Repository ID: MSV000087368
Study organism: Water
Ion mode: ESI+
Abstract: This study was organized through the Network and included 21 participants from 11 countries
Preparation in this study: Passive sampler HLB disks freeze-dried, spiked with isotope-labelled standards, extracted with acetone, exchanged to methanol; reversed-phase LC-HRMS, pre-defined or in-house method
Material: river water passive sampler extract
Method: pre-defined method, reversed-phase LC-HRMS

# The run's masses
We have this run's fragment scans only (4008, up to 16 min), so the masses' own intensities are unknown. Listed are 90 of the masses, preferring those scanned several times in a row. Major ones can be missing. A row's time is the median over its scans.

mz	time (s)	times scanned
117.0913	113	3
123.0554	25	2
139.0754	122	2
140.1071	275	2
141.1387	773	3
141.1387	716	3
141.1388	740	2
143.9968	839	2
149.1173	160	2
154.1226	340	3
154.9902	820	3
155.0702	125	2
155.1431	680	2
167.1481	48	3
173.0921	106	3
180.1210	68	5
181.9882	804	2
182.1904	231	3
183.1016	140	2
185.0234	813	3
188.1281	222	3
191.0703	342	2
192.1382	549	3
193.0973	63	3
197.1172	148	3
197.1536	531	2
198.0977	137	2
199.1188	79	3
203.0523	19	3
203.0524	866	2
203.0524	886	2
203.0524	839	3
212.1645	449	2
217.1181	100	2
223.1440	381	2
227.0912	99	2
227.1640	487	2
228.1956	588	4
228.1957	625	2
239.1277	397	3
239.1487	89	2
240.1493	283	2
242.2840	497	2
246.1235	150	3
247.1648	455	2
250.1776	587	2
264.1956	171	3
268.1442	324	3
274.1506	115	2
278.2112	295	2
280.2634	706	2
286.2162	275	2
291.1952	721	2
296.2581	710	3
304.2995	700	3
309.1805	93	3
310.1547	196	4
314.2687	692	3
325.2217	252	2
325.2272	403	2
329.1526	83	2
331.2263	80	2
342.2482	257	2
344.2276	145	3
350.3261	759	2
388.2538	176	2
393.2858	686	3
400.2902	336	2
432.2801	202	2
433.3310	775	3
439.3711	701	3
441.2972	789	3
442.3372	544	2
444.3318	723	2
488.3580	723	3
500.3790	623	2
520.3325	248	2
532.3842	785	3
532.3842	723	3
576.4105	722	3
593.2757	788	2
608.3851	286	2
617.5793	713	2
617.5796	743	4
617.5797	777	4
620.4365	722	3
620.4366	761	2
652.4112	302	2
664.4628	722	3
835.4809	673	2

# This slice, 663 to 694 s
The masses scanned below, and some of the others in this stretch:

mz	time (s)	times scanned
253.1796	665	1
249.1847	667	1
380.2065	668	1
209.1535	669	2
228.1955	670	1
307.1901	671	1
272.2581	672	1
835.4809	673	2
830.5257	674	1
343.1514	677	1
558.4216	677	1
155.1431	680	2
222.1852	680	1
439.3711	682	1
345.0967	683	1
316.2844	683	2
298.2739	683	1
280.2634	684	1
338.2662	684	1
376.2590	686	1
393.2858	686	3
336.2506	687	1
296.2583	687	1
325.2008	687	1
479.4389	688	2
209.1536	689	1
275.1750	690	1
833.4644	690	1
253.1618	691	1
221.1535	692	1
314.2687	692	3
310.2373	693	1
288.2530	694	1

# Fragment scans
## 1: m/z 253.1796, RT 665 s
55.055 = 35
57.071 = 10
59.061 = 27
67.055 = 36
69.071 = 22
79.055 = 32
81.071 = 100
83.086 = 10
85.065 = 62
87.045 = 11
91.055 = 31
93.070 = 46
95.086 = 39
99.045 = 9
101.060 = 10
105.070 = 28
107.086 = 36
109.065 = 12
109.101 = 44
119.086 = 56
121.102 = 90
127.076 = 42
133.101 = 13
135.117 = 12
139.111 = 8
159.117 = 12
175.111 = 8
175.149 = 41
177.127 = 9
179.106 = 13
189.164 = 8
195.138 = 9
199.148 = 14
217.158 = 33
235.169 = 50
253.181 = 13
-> Ion C15H25O3+, likely [M+H]+ of C15H24O3; structure open. Confidence 0.91.
Peaks:
- m/z 253.181 C15H25O3+ (precursor)
- m/z 235.169 C15H23O2+ (H2O lost)
- m/z 217.158 C15H21O+ (2 H2O lost)
- m/z 199.148 C15H19+ (3 H2O lost)
- m/z 195.138 C12H19O2+ (C3H6O lost)
- m/z 189.164 C14H21+ (CH2O2 + H2O lost)
- m/z 179.106 C11H15O2+ (C4H10O lost)
- m/z 177.127 C12H17O+ (C3H8O2 lost)
- m/z 175.149 C13H19+ (C2H6O3 lost)
- m/z 159.117 C12H15+
- m/z 139.111 C9H15O+
- m/z 135.117 C10H15+
- m/z 133.101 C10H13+
- m/z 127.076 C7H11O2+
- m/z 121.102 C9H13+
- m/z 119.086 C9H11+
- m/z 109.101 C8H13+
- m/z 109.065 C7H9O+
- m/z 107.086 C8H11+
- m/z 105.070 C8H9+
- m/z 101.060 C5H9O2+
- m/z 99.045 C5H7O2+
- m/z 95.086 C7H11+
- m/z 93.070 C7H9+
- m/z 91.055 C7H7+
- m/z 87.045 C4H7O2+
- m/z 85.065 C5H9O+
- m/z 83.086 C6H11+
- m/z 81.071 C6H9+
- m/z 79.055 C6H7+
- m/z 69.071 C5H9+
- m/z 67.055 C5H7+
- m/z 57.071 C4H9+
- m/z 55.055 C4H7+
Candidates for C15H24O3 [M+H]+, with the chance of each:
- 15% tricinonoic acid, C=C(C=CC(CCC(C)=O)C(C)C)CCC(=O)O
- 8% 7-methylidene-10-oxo-4-propan-2-ylundec-5-enoic acid, C=C(C=CC(CCC(=O)O)C(C)C)CCC(C)=O
- 77% other

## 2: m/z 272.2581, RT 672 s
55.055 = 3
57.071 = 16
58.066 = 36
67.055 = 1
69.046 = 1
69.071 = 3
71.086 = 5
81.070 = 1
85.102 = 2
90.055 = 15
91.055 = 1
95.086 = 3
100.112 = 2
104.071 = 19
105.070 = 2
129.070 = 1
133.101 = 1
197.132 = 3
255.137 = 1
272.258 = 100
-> The ion is C16H34NO2+. Confidence 1.00.
Peaks:
- m/z 272.258 C16H34NO2+ (precursor)
- m/z 105.070 C8H9+
- m/z 104.071 C4H10NO2+
- m/z 100.112 C6H14N+
- m/z 95.086 C7H11+
- m/z 90.055 C3H8NO2+
- m/z 85.102 C6H13+
- m/z 71.086 C5H11+
- m/z 69.071 C5H9+
- m/z 58.066 C3H8N+
- m/z 57.071 C4H9+
- m/z 55.055 C4H7+

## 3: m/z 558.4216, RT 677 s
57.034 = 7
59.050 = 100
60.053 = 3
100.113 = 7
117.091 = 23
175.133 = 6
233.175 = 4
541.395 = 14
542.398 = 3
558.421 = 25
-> Best structure, with high confidence: PPG (9), CC(O)COC(C)COC(C)COC(C)COC(C)COC(C)COC(C)COC(C)COC(C)CO (C27H56O10, [M+NH4]+). Confidence 0.95. Likely class: Organooxygen compounds.
Peaks:
- m/z 558.421 C27H60NO10+ (precursor)
- m/z 541.395 C27H57O10+ (NH3 lost)
- m/z 175.133 C9H19O3+
- m/z 117.091 C6H13O2+
- m/z 59.050 C3H7O+
- m/z 57.034 C3H5O+
Candidates for C27H56O10 [M+NH4]+, with the chance of each:
- 95% PPG (9), CC(O)COC(C)COC(C)COC(C)COC(C)COC(C)COC(C)COC(C)COC(C)CO
- 5% other

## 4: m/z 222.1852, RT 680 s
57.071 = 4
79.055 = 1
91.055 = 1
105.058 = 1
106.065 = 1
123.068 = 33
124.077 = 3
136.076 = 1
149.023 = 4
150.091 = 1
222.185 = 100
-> Ion C14H24NO+, likely [M+H]+ of C14H23NO; structure open. Confidence 0.98.
Peaks:
- m/z 222.185 C14H24NO+ (precursor)
- m/z 136.076 C8H10NO+ (C6H14 lost)
- m/z 124.077 C7H10NO+ (C7H14 lost)
- m/z 123.068 C7H9NO+•
- m/z 79.055 C6H7+
- m/z 57.071 C4H9+

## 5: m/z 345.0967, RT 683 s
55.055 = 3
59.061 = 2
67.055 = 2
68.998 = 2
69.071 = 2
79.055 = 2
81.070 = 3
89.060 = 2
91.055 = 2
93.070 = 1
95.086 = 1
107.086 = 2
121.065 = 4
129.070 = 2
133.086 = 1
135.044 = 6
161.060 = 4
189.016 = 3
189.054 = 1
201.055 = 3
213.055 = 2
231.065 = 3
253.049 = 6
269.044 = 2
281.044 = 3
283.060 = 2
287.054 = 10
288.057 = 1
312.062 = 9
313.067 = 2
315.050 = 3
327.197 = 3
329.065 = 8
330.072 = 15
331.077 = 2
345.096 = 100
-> The ion is C18H17O7+. Confidence 1.00.
Peaks:
- m/z 345.096 C18H17O7+ (precursor)
- m/z 315.050 C16H11O7+ (C2H6 lost)
- m/z 283.060 C16H11O5+ (C2H6O2 lost)
- m/z 281.044 C16H9O5+
- m/z 253.049 C15H9O4+ (C3H8O3 lost)
- m/z 231.065 C13H11O4+
- m/z 213.055 C13H9O3+
- m/z 201.055 C12H9O3+
- m/z 161.060 C10H9O2+
- m/z 135.044 C8H7O2+
- m/z 129.070 C10H9+
- m/z 121.065 C8H9O+
- m/z 107.086 C8H11+
- m/z 95.086 C7H11+
- m/z 93.070 C7H9+
- m/z 91.055 C7H7+
- m/z 89.060 C4H9O2+
- m/z 81.070 C6H9+
- m/z 79.055 C6H7+
- m/z 69.071 C5H9+
- m/z 68.998 C3HO2+
- m/z 67.055 C5H7+
- m/z 55.055 C4H7+

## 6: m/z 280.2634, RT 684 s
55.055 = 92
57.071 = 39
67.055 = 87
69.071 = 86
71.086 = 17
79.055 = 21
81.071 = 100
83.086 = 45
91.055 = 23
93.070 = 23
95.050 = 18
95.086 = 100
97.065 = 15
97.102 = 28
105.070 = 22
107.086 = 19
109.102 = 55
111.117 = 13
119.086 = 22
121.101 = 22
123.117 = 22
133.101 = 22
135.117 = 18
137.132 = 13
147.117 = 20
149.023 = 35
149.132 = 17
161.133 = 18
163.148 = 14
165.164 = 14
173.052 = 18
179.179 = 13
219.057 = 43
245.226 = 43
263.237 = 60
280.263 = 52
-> A weak lead: FA 18:2 amide, C18H33NO, [M+H]+. Confidence 0.66.
Peaks:
- m/z 280.263 C18H34NO+ (precursor)
- m/z 263.237 C18H31O+ (NH3 lost)
- m/z 245.226 C18H29+ (H2O + NH3 lost)
- m/z 179.179 C13H23+
- m/z 165.164 C12H21+
- m/z 163.148 C12H19+
- m/z 149.132 C11H17+
- m/z 147.117 C11H15+
- m/z 137.132 C10H17+
- m/z 135.117 C10H15+
- m/z 133.101 C10H13+
- m/z 123.117 C9H15+
- m/z 121.101 C9H13+
- m/z 119.086 C9H11+
- m/z 111.117 C8H15+
- m/z 109.102 C8H13+
- m/z 107.086 C8H11+
- m/z 105.070 C8H9+
- m/z 97.102 C7H13+
- m/z 97.065 C6H9O+
- m/z 95.086 C7H11+
- m/z 95.050 C6H7O+
- m/z 93.070 C7H9+
- m/z 91.055 C7H7+
- m/z 83.086 C6H11+
- m/z 81.071 C6H9+
- m/z 79.055 C6H7+
- m/z 71.086 C5H11+
- m/z 69.071 C5H9+
- m/z 67.055 C5H7+
- m/z 57.071 C4H9+
- m/z 55.055 C4H7+

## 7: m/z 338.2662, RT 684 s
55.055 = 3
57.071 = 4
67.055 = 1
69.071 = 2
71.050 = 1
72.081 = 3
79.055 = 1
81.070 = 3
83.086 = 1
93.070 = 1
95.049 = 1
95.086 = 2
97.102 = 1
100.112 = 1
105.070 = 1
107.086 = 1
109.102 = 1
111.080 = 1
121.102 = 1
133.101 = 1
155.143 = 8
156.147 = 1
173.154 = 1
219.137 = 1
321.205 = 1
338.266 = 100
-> The ion is C18H37NNaO3+. Another ion of the same compound would help confirm this. Confidence 0.98.
Peaks:
- m/z 338.266 C18H37NNaO3+ (precursor)
- m/z 173.154 C10H21O2+
- m/z 155.143 C10H19O+
- m/z 133.101 C10H13+
- m/z 121.102 C9H13+
- m/z 111.080 C7H11O+
- m/z 109.102 C8H13+
- m/z 107.086 C8H11+
- m/z 105.070 C8H9+
- m/z 100.112 C6H14N+
- m/z 97.102 C7H13+
- m/z 95.086 C7H11+
- m/z 95.049 C6H7O+
- m/z 93.070 C7H9+
- m/z 83.086 C6H11+
- m/z 81.070 C6H9+
- m/z 79.055 C6H7+
- m/z 72.081 C4H10N+
- m/z 71.050 C4H7O+
- m/z 69.071 C5H9+
- m/z 67.055 C5H7+
- m/z 57.071 C4H9+
- m/z 55.055 C4H7+

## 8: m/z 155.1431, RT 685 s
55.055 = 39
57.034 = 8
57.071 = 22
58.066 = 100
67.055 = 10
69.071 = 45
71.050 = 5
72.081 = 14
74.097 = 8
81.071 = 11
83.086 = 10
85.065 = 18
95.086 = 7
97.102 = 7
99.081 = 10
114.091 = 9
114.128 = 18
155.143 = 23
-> Ion C10H19O+, likely [M+H]+ of C10H18O; structure open. Confidence 0.97.
Peaks:
- m/z 155.143 C10H19O+ (precursor)
- m/z 99.081 C6H11O+ (C4H8 lost)
- m/z 97.102 C7H13+ (C3H6O lost)
- m/z 95.086 C7H11+ (C3H8O lost)
- m/z 85.065 C5H9O+ (C5H10 lost)
- m/z 83.086 C6H11+ (C4H8O lost)
- m/z 81.071 C6H9+ (C4H10O lost)
- m/z 71.050 C4H7O+ (C6H12 lost)
- m/z 69.071 C5H9+ (C5H10O lost)
- m/z 67.055 C5H7+ (C5H12O lost)
- m/z 57.071 C4H9+ (C6H10O lost)
- m/z 57.034 C3H5O+ (C7H14 lost)
- m/z 55.055 C4H7+
Candidates for C10H18O [M+H]+, with the chance of each:
- 21% dec-2-enal, CCCCCCCC=CC=O
- 4% 2-methylnon-3-enal, CCCCCC=CC(C)C=O
- 3% deca-1,3-dien-3-ol, C=CC(O)=CCCCCCC
- 72% other

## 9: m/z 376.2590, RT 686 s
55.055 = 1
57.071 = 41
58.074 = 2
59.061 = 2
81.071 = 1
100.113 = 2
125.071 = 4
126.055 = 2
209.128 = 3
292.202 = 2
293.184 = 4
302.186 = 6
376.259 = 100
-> [M+H]+ of C21H33N3O3; a weak lead is CC(C)(C)C(=O)Nc1cc(NC(=O)C(C)(C)C)cc(NC(=O)C(C)(C)C)c1 or something close to it. Confidence 0.51.
Peaks:
- m/z 376.259 C21H34N3O3+ (precursor)
- m/z 209.128 C11H17N2O2+
- m/z 126.055 C6H8NO2+
- m/z 125.071 C6H9N2O+
- m/z 59.061 C2H7N2+
- m/z 57.071 C4H9+
Candidates for C21H33N3O3 [M+H]+, with the chance of each:
- 39% CC(C)(C)C(=O)Nc1cc(NC(=O)C(C)(C)C)cc(NC(=O)C(C)(C)C)c1
- 5% CC(C)CC(=O)Nc1cc(NC(=O)C(C)(C)C)cc(NC(=O)C(C)(C)C)c1
- 4% N-[3,5-bis(2-methylbutanoylamino)phenyl]-2-methylbutanamide, CCC(C)C(=O)Nc1cc(NC(=O)C(C)CC)cc(NC(=O)C(C)CC)c1
- 52% other

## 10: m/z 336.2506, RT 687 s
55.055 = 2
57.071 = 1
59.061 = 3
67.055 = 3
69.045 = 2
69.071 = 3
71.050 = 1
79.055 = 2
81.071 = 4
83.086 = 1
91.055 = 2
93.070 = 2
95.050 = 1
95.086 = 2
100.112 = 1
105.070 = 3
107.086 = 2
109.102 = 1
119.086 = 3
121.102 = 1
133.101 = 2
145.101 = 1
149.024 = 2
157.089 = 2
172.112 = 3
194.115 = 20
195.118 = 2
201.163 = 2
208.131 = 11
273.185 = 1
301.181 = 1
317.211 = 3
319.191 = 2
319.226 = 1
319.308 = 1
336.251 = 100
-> The ion is C18H35NNaO3+. Another ion of the same compound would help confirm this. Confidence 0.97.
Peaks:
- m/z 336.251 C18H35NNaO3+ (precursor)
- m/z 208.131 C10H19NNaO2+
- m/z 201.163 C15H21+
- m/z 194.115 C9H17NNaO2+
- m/z 133.101 C10H13+
- m/z 121.102 C9H13+
- m/z 119.086 C9H11+
- m/z 107.086 C8H11+
- m/z 105.070 C8H9+
- m/z 100.112 C6H14N+
- m/z 95.086 C7H11+
- m/z 95.050 C6H7O+
- m/z 93.070 C7H9+
- m/z 91.055 C7H7+
- m/z 81.071 C6H9+
- m/z 79.055 C6H7+
- m/z 69.071 C5H9+
- m/z 67.055 C5H7+
- m/z 57.071 C4H9+
- m/z 55.055 C4H7+

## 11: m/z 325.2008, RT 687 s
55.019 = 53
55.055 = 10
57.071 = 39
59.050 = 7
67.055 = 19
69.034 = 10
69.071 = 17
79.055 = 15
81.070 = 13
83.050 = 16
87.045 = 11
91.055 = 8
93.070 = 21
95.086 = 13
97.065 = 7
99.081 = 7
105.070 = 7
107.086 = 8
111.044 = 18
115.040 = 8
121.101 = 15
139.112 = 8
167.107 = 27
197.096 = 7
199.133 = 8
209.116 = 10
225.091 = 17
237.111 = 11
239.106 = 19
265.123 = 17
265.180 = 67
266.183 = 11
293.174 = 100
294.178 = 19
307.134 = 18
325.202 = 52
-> Ion C18H29O5+, likely [M+H]+ of C18H28O5; structure open. Confidence 0.89.
Peaks:
- m/z 325.202 C18H29O5+ (precursor)
- m/z 265.180 C16H25O3+ (C2H4O2 lost)
- m/z 199.133 C11H19O3+
- m/z 167.107 C10H15O2+
- m/z 139.112 C9H15O+
- m/z 121.101 C9H13+
- m/z 115.040 C5H7O3+
- m/z 111.044 C6H7O2+
- m/z 107.086 C8H11+
- m/z 105.070 C8H9+
- m/z 99.081 C6H11O+
- m/z 97.065 C6H9O+
- m/z 95.086 C7H11+
- m/z 93.070 C7H9+
- m/z 91.055 C7H7+
- m/z 87.045 C4H7O2+
- m/z 83.050 C5H7O+
- m/z 81.070 C6H9+
- m/z 79.055 C6H7+
- m/z 69.071 C5H9+
- m/z 69.034 C4H5O+
- m/z 67.055 C5H7+
- m/z 59.050 C3H7O+
- m/z 57.071 C4H9+
- m/z 55.055 C4H7+
- m/z 55.019 C3H3O+

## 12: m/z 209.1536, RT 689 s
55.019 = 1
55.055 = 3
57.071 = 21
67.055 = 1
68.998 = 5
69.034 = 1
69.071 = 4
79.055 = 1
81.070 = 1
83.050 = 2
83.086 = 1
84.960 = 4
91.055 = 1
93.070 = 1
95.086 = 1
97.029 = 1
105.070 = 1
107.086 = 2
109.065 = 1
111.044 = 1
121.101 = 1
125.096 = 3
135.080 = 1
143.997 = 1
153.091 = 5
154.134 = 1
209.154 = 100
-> The ion is C13H21O2+. Confidence 0.99.
Peaks:
- m/z 209.154 C13H21O2+ (precursor)
- m/z 153.091 C9H13O2+ (C4H8 lost)
- m/z 135.080 C9H11O+ (C4H10O lost)
- m/z 125.096 C8H13O+ (C5H8O lost)
- m/z 111.044 C6H7O2+ (C7H14 lost)
- m/z 109.065 C7H9O+
- m/z 107.086 C8H11+
- m/z 105.070 C8H9+
- m/z 97.029 C5H5O2+
- m/z 95.086 C7H11+
- m/z 93.070 C7H9+
- m/z 91.055 C7H7+
- m/z 83.086 C6H11+
- m/z 83.050 C5H7O+
- m/z 81.070 C6H9+
- m/z 79.055 C6H7+
- m/z 69.071 C5H9+
- m/z 68.998 C3HO2+
- m/z 67.055 C5H7+
- m/z 57.071 C4H9+
- m/z 55.055 C4H7+
- m/z 55.019 C3H3O+

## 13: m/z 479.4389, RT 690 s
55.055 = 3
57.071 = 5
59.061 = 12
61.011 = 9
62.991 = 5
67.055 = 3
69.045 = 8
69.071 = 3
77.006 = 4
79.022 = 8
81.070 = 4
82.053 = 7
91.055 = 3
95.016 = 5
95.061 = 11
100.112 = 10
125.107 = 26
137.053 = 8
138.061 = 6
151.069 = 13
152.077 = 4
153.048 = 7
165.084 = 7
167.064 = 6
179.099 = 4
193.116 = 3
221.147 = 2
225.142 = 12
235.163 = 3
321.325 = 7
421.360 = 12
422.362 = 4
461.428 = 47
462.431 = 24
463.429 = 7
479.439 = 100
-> Small ions: 125.107 C7H13N2+, 100.112 C6H14N+, 95.061 C5H7N2+, 91.055 C7H7+, 81.070 C6H9+.

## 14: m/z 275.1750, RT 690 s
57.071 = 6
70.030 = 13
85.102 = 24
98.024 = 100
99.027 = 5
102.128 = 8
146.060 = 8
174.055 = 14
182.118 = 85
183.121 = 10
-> Ion C16H23N2O2+, likely [M+H]+ of C16H22N2O2; structure open. Confidence 0.95.
Peaks:
- m/z 182.118 C10H16NO2+ (C6H7N lost)
- m/z 174.055 C10H8NO2+
- m/z 146.060 C9H8NO+
- m/z 102.128 C6H16N+
- m/z 98.024 C4H4NO2+
- m/z 85.102 C6H13+
- m/z 70.030 C3H4NO+
- m/z 57.071 C4H9+

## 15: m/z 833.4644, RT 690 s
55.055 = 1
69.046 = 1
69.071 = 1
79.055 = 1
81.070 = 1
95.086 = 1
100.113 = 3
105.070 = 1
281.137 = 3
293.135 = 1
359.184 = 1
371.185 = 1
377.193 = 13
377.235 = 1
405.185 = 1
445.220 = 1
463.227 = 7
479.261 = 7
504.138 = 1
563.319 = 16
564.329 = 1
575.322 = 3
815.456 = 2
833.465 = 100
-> Precursor loses H2O to 815.456. Small ions: 105.070 C8H9+, 100.113 C6H14N+, 95.086 C7H11+, 81.070 C6H9+, 79.055 C6H7+.

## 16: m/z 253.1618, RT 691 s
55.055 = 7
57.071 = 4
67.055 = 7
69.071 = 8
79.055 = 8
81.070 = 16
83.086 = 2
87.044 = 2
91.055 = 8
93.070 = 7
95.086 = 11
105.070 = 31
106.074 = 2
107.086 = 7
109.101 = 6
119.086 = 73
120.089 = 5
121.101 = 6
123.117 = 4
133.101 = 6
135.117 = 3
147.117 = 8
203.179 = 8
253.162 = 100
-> Best ion formula, uncertain: C15H25OS+. Confidence 0.58.
Peaks:
- m/z 253.162 C15H25OS+ (precursor)
- m/z 203.179 C15H23+ (H2OS lost)
- m/z 147.117 C11H15+
- m/z 133.101 C10H13+
- m/z 123.117 C9H15+
- m/z 121.101 C9H13+
- m/z 119.086 C9H11+
- m/z 109.101 C8H13+
- m/z 107.086 C8H11+
- m/z 105.070 C8H9+
- m/z 95.086 C7H11+
- m/z 93.070 C7H9+
- m/z 91.055 C7H7+
- m/z 81.070 C6H9+
- m/z 79.055 C6H7+
- m/z 69.071 C5H9+
- m/z 67.055 C5H7+
- m/z 57.071 C4H9+
- m/z 55.055 C4H7+

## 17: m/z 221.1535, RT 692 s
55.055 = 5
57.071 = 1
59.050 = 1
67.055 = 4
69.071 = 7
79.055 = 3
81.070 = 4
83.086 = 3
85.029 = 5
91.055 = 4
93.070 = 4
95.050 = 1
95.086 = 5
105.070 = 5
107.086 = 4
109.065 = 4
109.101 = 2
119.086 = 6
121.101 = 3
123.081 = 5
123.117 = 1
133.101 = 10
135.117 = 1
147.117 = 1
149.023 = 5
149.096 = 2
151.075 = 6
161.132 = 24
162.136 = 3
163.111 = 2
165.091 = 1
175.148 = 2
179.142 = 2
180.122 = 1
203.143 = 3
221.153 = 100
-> The ion is C14H21O2+. Confidence 0.99.
Peaks:
- m/z 221.153 C14H21O2+ (precursor)
- m/z 203.143 C14H19O+ (H2O lost)
- m/z 175.148 C13H19+ (CH2O2 lost)
- m/z 165.091 C10H13O2+ (C4H8 lost)
- m/z 163.111 C11H15O+ (C3H6O lost)
- m/z 161.132 C12H17+ (C2H4O2 lost)
- m/z 151.075 C9H11O2+ (C5H10 lost)
- m/z 149.096 C10H13O+ (C4H8O lost)
- m/z 147.117 C11H15+ (C3H6O2 lost)
- m/z 135.117 C10H15+ (C4H6O2 lost)
- m/z 133.101 C10H13+ (C4H8O2 lost)
- m/z 123.117 C9H15+ (C5H6O2 lost)
- m/z 123.081 C8H11O+ (C6H10O lost)
- m/z 121.101 C9H13+
- m/z 119.086 C9H11+
- m/z 109.101 C8H13+
- m/z 109.065 C7H9O+
- m/z 107.086 C8H11+
- m/z 105.070 C8H9+
- m/z 95.086 C7H11+
- m/z 95.050 C6H7O+
- m/z 93.070 C7H9+
- m/z 91.055 C7H7+
- m/z 85.029 C4H5O2+
- m/z 83.086 C6H11+
- m/z 81.070 C6H9+
- m/z 79.055 C6H7+
- m/z 69.071 C5H9+
- m/z 67.055 C5H7+
- m/z 57.071 C4H9+
- m/z 55.055 C4H7+

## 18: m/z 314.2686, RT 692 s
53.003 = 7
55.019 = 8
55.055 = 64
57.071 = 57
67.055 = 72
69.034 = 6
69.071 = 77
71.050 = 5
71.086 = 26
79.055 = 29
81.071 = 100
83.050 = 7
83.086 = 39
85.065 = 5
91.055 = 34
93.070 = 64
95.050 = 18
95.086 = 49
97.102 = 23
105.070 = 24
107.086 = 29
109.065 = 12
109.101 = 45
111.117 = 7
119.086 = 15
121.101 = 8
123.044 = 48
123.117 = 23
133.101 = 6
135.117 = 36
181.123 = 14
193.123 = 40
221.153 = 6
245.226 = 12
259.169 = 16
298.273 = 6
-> The ion is C18H36NO3+. Confidence 1.00.
Peaks:
- m/z 135.117 C10H15+
- m/z 133.101 C10H13+
- m/z 123.117 C9H15+
- m/z 123.044 C7H7O2+
- m/z 121.101 C9H13+
- m/z 119.086 C9H11+
- m/z 111.117 C8H15+
- m/z 109.101 C8H13+
- m/z 109.065 C7H9O+
- m/z 107.086 C8H11+
- m/z 105.070 C8H9+
- m/z 97.102 C7H13+
- m/z 95.086 C7H11+
- m/z 95.050 C6H7O+
- m/z 93.070 C7H9+
- m/z 91.055 C7H7+
- m/z 85.065 C5H9O+
- m/z 83.086 C6H11+
- m/z 83.050 C5H7O+
- m/z 81.071 C6H9+
- m/z 79.055 C6H7+
- m/z 71.086 C5H11+
- m/z 71.050 C4H7O+
- m/z 69.071 C5H9+
- m/z 69.034 C4H5O+
- m/z 67.055 C5H7+
- m/z 57.071 C4H9+
- m/z 55.055 C4H7+
- m/z 55.019 C3H3O+
- m/z 53.003 C3HO+

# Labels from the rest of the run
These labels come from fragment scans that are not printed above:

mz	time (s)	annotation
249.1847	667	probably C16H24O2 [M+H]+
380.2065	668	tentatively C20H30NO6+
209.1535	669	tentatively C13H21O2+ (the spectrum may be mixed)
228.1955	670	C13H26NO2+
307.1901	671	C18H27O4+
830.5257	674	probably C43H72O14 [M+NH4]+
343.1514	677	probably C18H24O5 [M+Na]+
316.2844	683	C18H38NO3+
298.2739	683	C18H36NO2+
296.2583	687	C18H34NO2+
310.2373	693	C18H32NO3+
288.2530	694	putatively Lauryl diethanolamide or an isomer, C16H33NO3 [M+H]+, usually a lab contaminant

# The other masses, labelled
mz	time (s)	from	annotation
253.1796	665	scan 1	probably C15H24O3 [M+H]+
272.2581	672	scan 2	C16H34NO2+
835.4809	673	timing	probably [M+Na]+ of the molecule that gives 830.5257 (C43H72O14)
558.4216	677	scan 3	PPG (9), C27H56O10 [M+NH4]+, usually a lab contaminant
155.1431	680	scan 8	probably C10H18O [M+H]+
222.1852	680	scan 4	probably C14H23NO [M+H]+
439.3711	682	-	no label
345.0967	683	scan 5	C18H17O7+
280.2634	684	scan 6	tentatively FA 18:2 amide, C18H33NO [M+H]+
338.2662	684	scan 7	probably C18H37NNaO3+
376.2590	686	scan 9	tentatively CC(C)(C)C(=O)Nc1cc(NC(=O)C(C)(C)C)cc(NC(=O)C(C)(C)C)c1 or an isomer, C21H33N3O3 [M+H]+, usually a lab contaminant
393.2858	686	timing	probably [M+NH4]+ of the molecule that gives 376.2590 (C21H33N3O3), usually a lab contaminant
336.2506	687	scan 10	probably C18H35NNaO3+
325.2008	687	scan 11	probably C18H28O5 [M+H]+
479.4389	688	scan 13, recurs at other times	no label (perhaps background, or a peak's tail)
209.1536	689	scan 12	C13H21O2+
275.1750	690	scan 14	probably C16H22N2O2 [M+H]+
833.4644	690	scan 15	no label
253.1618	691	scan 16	tentatively C15H25OS+
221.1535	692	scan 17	C14H21O2+
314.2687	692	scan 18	C18H36NO3+

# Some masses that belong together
- At 674 s, 2 masses probably come from one molecule, C43H72O14: 830.5257 [M+NH4]+ and 835.4809 [M+Na]+.
- At 686 s, 2 masses probably come from one molecule, tentatively CC(C)(C)C(=O)Nc1cc(NC(=O)C(C)(C)C)cc(NC(=O)C(C)(C)C)c1 or an isomer (C21H33N3O3), usually a lab contaminant: 376.2590 [M+H]+ and 393.2858 [M+NH4]+.